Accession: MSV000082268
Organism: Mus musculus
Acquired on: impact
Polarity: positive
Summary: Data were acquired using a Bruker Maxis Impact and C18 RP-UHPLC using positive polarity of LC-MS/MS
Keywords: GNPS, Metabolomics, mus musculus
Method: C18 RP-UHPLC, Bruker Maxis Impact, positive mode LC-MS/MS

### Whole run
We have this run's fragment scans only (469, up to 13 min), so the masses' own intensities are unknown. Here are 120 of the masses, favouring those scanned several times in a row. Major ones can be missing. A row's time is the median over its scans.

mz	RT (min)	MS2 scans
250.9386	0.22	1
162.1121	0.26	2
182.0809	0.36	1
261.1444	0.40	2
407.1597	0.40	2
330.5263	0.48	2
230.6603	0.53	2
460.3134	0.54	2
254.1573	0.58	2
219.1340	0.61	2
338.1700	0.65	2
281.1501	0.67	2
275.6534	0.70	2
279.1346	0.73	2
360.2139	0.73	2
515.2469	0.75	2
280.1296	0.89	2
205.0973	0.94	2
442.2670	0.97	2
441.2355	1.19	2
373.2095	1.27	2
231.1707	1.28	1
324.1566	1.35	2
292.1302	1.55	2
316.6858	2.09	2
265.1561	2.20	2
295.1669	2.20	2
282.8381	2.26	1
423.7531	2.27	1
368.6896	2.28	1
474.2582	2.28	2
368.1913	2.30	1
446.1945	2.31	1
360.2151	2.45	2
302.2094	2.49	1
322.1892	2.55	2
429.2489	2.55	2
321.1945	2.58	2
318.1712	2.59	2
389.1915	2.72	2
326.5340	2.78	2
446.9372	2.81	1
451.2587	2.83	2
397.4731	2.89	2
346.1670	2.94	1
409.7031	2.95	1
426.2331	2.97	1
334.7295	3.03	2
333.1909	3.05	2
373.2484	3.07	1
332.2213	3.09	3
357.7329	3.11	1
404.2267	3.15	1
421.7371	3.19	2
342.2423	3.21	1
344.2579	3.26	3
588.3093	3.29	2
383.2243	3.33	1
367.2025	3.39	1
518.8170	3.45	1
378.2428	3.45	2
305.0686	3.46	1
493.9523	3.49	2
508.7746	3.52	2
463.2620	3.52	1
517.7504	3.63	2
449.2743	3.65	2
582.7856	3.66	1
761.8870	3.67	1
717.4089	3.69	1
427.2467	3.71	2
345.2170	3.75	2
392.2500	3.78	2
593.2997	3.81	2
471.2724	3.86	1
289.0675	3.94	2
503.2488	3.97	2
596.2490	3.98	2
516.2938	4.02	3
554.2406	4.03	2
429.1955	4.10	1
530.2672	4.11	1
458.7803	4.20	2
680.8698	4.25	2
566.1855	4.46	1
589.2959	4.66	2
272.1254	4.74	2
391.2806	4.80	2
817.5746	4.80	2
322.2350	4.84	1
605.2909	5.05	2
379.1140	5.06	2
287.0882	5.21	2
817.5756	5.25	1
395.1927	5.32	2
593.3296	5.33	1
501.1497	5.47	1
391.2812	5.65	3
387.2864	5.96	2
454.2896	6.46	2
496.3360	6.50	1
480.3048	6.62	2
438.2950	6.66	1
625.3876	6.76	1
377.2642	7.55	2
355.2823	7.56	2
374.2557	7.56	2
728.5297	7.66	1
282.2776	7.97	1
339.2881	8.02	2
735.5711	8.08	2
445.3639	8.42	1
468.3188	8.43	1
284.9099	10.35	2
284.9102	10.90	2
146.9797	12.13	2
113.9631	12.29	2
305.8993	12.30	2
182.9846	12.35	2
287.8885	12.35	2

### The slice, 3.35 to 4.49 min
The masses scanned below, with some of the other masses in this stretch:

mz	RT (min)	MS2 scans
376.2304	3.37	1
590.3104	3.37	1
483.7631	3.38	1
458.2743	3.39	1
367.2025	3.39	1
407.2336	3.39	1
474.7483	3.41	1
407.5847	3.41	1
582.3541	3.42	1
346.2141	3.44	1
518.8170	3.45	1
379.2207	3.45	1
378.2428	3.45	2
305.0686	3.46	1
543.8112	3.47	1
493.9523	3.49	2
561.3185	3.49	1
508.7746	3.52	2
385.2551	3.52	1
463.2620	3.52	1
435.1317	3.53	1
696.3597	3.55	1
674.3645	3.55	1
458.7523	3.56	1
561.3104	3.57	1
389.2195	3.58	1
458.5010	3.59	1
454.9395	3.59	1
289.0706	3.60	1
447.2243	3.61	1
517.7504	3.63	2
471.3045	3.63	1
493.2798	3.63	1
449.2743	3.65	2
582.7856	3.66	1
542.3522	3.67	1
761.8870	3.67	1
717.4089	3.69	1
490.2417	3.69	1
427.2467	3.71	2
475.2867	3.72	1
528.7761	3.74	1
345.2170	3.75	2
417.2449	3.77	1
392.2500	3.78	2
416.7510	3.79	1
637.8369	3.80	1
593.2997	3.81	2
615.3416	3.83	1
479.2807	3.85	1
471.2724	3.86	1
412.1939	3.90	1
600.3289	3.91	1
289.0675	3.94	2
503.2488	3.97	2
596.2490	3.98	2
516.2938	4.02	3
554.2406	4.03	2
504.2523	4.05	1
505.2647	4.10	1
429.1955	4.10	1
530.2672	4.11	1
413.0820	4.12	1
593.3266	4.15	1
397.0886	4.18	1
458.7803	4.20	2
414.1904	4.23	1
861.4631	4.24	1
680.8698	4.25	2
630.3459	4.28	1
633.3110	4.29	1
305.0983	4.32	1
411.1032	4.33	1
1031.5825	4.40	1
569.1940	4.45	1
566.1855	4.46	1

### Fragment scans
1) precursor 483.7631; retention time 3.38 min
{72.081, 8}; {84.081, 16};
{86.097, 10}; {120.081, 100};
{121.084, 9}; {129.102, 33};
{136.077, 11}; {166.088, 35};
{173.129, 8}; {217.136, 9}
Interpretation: Small ions: 86.097 C5H12N+, 84.081 C5H10N+, 72.081 C4H10N+. Often a marker: 84.081 (lysine or pipecolate immonium); isomers are possible.

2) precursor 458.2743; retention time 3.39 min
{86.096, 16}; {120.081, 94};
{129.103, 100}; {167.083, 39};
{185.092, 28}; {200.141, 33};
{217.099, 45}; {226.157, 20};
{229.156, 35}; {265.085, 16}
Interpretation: Small ions: 86.096 C5H12N+. Often a marker: 86.096 (leucine or isoleucine immonium); isomers are possible.

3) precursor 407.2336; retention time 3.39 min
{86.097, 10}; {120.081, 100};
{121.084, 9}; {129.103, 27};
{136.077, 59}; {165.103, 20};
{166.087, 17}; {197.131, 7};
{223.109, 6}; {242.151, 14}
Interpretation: Small ions: 86.097 C5H12N+.

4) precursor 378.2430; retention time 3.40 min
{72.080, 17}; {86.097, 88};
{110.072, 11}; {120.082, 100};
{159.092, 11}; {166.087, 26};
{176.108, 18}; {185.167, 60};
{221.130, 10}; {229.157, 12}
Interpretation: Small ions: 86.097 C5H12N+, 72.080 C4H10N+. Often a marker: 86.097 (leucine or isoleucine immonium); isomers are possible.

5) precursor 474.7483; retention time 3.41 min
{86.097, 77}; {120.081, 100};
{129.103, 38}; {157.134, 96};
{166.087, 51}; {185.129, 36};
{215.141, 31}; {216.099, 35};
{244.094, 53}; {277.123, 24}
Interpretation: Small ions: 86.097 C5H12N+. Often a marker: 86.097 (leucine or isoleucine immonium); isomers are possible.

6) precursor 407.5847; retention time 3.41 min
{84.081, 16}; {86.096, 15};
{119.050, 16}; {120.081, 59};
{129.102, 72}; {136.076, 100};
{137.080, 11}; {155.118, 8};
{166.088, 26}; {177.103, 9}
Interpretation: Small ions: 86.096 C5H12N+, 84.081 C5H10N+. Often a marker: 86.096 (leucine or isoleucine immonium), 84.081 (lysine or pipecolate immonium); isomers are possible.

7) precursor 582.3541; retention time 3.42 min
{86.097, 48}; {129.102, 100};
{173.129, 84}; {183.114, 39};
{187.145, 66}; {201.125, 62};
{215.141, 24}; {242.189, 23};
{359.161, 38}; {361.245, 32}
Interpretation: Small ions: 86.097 C5H12N+. Often a marker: 86.097 (leucine or isoleucine immonium); isomers are possible.

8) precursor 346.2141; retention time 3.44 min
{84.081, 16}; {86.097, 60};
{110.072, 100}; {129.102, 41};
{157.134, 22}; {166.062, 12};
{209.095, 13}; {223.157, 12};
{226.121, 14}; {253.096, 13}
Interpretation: Small ions: 86.097 C5H12N+, 84.081 C5H10N+. Often a marker: 86.097 (leucine or isoleucine immonium), 84.081 (lysine or pipecolate immonium); isomers are possible. Ranked ion formulas (unconfirmed): C16H32N3O3S+, score 0.11.

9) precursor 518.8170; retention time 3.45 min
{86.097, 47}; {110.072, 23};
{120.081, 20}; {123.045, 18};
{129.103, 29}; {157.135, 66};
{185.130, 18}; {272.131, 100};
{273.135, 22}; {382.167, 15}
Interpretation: Small ions: 86.097 C5H12N+. Often a marker: 86.097 (leucine or isoleucine immonium); isomers are possible.

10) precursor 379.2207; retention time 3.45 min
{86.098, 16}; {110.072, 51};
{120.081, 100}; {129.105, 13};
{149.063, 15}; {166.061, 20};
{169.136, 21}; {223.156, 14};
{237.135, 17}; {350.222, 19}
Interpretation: No annotation.

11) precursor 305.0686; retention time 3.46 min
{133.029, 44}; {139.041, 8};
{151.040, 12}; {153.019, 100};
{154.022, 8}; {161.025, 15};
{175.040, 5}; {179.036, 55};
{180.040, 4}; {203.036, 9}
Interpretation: Ranked ion formulas (unconfirmed): C13H13N4O3S+, score 0.49.

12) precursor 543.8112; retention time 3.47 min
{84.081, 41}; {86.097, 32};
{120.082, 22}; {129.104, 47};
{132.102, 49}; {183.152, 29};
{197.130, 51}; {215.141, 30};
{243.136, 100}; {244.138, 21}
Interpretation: Small ions: 132.102 C6H14NO2+, 86.097 C5H12N+, 84.081 C5H10N+. Often a marker: 86.097 (leucine or isoleucine immonium), 84.081 (lysine or pipecolate immonium); isomers are possible.

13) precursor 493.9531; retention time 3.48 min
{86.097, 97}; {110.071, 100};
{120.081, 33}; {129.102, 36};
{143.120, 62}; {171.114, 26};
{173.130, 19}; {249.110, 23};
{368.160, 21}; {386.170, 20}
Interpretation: Small ions: 86.097 C5H12N+. Often a marker: 86.097 (leucine or isoleucine immonium); isomers are possible.

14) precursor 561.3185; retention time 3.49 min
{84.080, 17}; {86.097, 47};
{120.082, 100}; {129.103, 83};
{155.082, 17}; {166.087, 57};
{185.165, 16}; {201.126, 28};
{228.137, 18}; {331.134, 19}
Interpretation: Small ions: 86.097 C5H12N+, 84.080 C5H10N+. Often a marker: 86.097 (leucine or isoleucine immonium), 84.080 (lysine or pipecolate immonium); isomers are possible.

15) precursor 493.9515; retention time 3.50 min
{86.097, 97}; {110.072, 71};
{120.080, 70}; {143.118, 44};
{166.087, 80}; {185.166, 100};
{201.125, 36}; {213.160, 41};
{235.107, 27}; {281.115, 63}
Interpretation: Small ions: 143.118 C7H15N2O+, 86.097 C5H12N+. Often a marker: 86.097 (leucine or isoleucine immonium); isomers are possible.

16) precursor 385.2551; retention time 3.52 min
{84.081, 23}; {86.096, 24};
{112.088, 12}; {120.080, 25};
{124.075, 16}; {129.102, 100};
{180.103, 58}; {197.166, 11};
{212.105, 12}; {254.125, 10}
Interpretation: Small ions: 86.096 C5H12N+, 84.081 C5H10N+. Often a marker: 86.096 (leucine or isoleucine immonium), 84.081 (lysine or pipecolate immonium); isomers are possible.

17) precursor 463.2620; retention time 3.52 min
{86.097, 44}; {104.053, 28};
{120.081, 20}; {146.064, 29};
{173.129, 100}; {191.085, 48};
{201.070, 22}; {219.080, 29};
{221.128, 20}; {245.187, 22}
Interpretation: Best ion formula, uncertain: C22H35N6O5+. Another ion of the same compound would help confirm this. Confidence 0.61.

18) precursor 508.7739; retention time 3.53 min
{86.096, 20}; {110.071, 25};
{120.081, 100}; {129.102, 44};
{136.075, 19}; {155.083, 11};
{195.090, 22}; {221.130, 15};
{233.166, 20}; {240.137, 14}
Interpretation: Small ions: 86.096 C5H12N+. Often a marker: 86.096 (leucine or isoleucine immonium); isomers are possible.

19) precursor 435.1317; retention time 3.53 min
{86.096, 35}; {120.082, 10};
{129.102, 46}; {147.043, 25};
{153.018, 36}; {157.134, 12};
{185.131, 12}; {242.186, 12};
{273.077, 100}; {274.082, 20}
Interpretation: Neutral losses: C6H10O5 to 273.077. Small ions: 157.134 C8H17N2O+, 86.096 C5H12N+. Often a marker: 86.096 (leucine or isoleucine immonium); isomers are possible.

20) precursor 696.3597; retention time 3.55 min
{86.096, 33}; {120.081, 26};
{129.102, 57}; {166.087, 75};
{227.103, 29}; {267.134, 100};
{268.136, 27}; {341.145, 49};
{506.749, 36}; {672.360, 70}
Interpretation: Small ions: 86.096 C5H12N+. Often a marker: 86.096 (leucine or isoleucine immonium); isomers are possible.

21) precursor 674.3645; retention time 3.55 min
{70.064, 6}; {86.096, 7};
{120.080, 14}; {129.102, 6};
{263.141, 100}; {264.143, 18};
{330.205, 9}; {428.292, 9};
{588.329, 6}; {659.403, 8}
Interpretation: Small ions: 86.096 C5H12N+, 70.064 C4H8N+.

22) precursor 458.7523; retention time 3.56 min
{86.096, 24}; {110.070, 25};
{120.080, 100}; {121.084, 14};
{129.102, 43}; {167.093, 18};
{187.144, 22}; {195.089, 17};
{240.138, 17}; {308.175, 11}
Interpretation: Small ions: 86.096 C5H12N+. Often a marker: 86.096 (leucine or isoleucine immonium); isomers are possible.

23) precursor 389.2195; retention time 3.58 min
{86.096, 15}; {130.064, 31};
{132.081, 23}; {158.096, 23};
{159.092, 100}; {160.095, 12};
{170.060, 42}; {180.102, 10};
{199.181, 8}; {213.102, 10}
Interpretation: Tentatively CC(C)CC(NC(=O)C(C)NC(=O)C(N)Cc1c[nH]c2ccccc12)C(=O)O or a related isomer (C20H28N4O4, [M+H]+). Confidence 0.52.
Ranked candidates for C20H28N4O4 [M+H]+:
  CC(C)CC(NC(=O)C(C)NC(=O)C(N)Cc1c[nH]c2ccccc12)C(=O)O: 0.15
  CCC(C)C(NC(=O)C(C)NC(=O)C(N)Cc1c[nH]c2ccccc12)C(=O)O: 0.08
  something else: 0.77

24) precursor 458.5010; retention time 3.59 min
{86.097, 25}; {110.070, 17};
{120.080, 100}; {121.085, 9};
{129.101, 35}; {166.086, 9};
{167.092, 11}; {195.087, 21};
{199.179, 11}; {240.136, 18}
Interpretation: Small ions: 86.097 C5H12N+. Often a marker: 86.097 (leucine or isoleucine immonium); isomers are possible.

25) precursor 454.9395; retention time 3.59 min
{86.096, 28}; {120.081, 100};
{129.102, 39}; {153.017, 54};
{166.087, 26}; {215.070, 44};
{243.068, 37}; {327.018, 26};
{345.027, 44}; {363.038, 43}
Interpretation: Small ions: 86.096 C5H12N+. Often a marker: 86.096 (leucine or isoleucine immonium); isomers are possible.

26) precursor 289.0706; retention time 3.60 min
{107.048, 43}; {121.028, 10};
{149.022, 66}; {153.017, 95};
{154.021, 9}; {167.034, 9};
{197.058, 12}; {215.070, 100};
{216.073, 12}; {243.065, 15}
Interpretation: Putatively Dihydrokaempferol (C15H12O6, [M+H]+): Oc1cc(O)c2c(c1)OC(c1ccc(O)cc1)C(O)C2=O. Compound class: Phenylpropanoids and polyketides / Flavonoids.

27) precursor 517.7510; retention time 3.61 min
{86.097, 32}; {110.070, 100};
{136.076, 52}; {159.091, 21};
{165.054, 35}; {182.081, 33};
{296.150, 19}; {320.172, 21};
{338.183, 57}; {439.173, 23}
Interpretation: Small ions: 86.097 C5H12N+. Often a marker: 86.097 (leucine or isoleucine immonium); isomers are possible.

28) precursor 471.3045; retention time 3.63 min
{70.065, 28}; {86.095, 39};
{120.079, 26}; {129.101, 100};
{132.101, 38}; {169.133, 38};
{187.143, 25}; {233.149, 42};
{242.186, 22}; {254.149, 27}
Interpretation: Small ions: 86.095 C5H12N+, 70.065 C4H8N+. Often a marker: 86.095 (leucine or isoleucine immonium), 70.065 (proline immonium); isomers are possible. Ranked ion formulas (unconfirmed): C24H43N2O7+, score 0.08.

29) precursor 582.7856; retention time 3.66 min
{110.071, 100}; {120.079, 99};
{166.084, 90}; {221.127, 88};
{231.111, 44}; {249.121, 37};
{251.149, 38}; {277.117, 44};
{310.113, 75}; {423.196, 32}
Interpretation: Unknown.

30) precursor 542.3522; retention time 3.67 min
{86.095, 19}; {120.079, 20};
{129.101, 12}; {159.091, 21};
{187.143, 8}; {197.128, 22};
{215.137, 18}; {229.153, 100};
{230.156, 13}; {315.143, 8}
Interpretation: C26H48N5O7+; most likely C26H47N5O7 as [M+H]+. No structure assigned. Confidence 0.94.

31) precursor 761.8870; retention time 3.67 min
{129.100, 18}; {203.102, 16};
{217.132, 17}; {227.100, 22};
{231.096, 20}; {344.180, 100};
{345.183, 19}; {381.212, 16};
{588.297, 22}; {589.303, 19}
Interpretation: Not annotated.

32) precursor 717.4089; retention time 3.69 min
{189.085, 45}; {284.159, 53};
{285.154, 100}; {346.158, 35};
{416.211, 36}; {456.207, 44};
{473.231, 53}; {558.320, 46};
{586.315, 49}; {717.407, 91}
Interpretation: Ranked ion formulas (unconfirmed): C42H57N2O8+, score 0.12.

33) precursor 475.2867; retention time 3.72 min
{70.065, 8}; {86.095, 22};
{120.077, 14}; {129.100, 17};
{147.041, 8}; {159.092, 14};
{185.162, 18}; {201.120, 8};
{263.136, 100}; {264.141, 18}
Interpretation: C25H39N4O5+; most likely C25H38N4O5 as [M+H]+. No structure assigned. Confidence 0.93. Class: Polypeptides.

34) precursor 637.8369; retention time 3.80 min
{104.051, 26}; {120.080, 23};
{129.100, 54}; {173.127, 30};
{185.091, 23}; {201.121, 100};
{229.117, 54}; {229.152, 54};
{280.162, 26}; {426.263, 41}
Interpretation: No annotation.

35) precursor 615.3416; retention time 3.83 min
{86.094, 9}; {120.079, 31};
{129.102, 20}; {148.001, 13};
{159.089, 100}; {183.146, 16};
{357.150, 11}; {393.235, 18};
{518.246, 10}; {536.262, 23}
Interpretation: Small ions: 86.094 C5H12N+.

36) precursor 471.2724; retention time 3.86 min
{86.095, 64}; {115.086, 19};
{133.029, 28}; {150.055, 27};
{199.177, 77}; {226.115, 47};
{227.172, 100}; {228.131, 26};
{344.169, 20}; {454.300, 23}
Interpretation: Small ions: 115.086 C5H11N2O+, 86.095 C5H12N+. Often a marker: 86.095 (leucine or isoleucine immonium); isomers are possible.

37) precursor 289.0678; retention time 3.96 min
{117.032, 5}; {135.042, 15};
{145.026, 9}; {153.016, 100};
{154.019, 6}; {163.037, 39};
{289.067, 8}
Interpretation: Level 2: Eriodictyol | C15H12O6 | [M+H]+ | O=C1CC(c2ccc(O)c(O)c2)Oc2cc(O)cc(O)c21 Alternative with the same formula: O=C1c2cc(O)cc(O)c2OCC1c1ccc(O)c(O)c1. Belongs to Phenylpropanoids and polyketides > Flavonoids.

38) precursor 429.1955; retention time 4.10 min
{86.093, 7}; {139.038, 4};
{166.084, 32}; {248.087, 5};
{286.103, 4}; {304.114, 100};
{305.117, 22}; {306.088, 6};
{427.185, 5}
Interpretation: Best ion formula, uncertain: C23H29N2O6+. Another ion of the same compound would help confirm this. Confidence 0.54.

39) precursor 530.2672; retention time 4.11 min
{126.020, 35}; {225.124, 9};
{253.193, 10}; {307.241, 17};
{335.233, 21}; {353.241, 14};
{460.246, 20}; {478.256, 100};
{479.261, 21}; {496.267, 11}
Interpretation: Not annotated.

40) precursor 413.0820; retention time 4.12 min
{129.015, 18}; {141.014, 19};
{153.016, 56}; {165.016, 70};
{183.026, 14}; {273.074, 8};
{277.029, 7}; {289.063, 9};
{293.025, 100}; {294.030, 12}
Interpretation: C21H17O9+; most likely C21H16O9 as [M+H]+. No structure assigned. Confidence 0.81.

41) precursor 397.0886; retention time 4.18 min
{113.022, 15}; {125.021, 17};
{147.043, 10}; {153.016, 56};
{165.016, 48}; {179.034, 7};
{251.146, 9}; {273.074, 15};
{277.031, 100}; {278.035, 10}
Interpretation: C21H17O8+; most likely C21H16O8 as [M+H]+. No structure assigned. Confidence 0.95. Class: Flavonoids.

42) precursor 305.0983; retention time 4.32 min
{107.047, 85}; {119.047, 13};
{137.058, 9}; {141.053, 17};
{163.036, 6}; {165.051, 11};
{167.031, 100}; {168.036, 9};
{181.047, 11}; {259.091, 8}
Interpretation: C16H17O6+; most likely C16H16O6 as [M+H]+. No structure assigned. Confidence 1.00. Class: Linear 1,3-diarylpropanoids.
Ranked candidates for C16H16O6 [M+H]+:
  COc1cc(O)c(C(=O)C(O)Cc2ccc(O)cc2)c(O)c1: 0.13
  something else: 0.87

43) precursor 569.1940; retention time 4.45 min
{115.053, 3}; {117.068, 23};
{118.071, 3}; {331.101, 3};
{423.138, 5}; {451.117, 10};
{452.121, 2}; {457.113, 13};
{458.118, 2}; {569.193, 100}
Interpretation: C28H34NaO11+; most likely C28H34O11 as [M+Na]+. No structure assigned. Confidence 0.93.

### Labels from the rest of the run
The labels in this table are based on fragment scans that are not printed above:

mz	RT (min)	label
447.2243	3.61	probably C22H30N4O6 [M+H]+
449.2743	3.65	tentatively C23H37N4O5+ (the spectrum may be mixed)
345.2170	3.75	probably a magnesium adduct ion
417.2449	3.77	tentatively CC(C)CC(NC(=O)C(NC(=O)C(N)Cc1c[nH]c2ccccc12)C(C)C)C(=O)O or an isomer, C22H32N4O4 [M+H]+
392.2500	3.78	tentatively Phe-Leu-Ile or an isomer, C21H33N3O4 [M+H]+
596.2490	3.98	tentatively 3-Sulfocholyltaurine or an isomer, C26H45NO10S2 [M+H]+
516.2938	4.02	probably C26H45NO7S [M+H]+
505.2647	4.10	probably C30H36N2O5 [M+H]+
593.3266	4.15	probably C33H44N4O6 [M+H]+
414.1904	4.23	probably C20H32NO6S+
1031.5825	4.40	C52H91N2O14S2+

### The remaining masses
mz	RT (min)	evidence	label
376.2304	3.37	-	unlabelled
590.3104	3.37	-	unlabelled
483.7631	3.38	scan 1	unlabelled
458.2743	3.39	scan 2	unlabelled
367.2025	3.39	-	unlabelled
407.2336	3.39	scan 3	unlabelled
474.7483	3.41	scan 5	unlabelled
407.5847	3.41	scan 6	unlabelled
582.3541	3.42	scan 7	unlabelled
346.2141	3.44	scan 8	unlabelled
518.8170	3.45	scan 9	unlabelled
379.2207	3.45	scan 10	unlabelled
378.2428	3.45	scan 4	unlabelled
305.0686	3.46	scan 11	unlabelled
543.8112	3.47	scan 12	unlabelled
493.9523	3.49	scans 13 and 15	unlabelled
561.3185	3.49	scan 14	unlabelled
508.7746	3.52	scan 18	unlabelled
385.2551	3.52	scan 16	unlabelled
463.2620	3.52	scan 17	tentatively C22H35N6O5+
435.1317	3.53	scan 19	unlabelled
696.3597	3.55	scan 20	unlabelled
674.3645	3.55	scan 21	unlabelled
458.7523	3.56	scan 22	unlabelled
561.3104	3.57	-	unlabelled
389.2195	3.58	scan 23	tentatively CC(C)CC(NC(=O)C(C)NC(=O)C(N)Cc1c[nH]c2ccccc12)C(=O)O or an isomer, C20H28N4O4 [M+H]+
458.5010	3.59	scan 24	unlabelled
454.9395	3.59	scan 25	unlabelled
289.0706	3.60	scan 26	putatively Dihydrokaempferol, C15H12O6 [M+H]+
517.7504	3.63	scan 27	unlabelled
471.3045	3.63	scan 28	unlabelled
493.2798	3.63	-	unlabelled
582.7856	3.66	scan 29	unlabelled
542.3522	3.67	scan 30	probably C26H47N5O7 [M+H]+
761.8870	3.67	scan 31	unlabelled
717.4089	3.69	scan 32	unlabelled
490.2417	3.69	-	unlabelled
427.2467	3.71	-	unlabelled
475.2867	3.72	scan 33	probably C25H38N4O5 [M+H]+
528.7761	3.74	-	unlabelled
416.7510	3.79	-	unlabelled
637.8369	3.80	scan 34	unlabelled
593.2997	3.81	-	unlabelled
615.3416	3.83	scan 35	unlabelled
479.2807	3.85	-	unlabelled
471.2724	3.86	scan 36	unlabelled
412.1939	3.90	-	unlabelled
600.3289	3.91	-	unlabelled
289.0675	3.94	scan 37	putatively Eriodictyol or an isomer, C15H12O6 [M+H]+
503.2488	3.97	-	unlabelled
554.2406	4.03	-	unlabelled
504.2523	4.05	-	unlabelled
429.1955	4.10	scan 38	tentatively C23H29N2O6+
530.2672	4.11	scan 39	unlabelled
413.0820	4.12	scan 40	probably C21H16O9 [M+H]+
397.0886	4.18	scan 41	probably C21H16O8 [M+H]+
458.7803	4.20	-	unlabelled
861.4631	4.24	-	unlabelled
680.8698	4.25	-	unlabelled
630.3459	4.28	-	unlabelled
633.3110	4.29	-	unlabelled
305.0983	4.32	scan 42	probably C16H16O6 [M+H]+
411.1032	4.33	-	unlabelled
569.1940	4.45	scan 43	probably C28H34O11 [M+Na]+
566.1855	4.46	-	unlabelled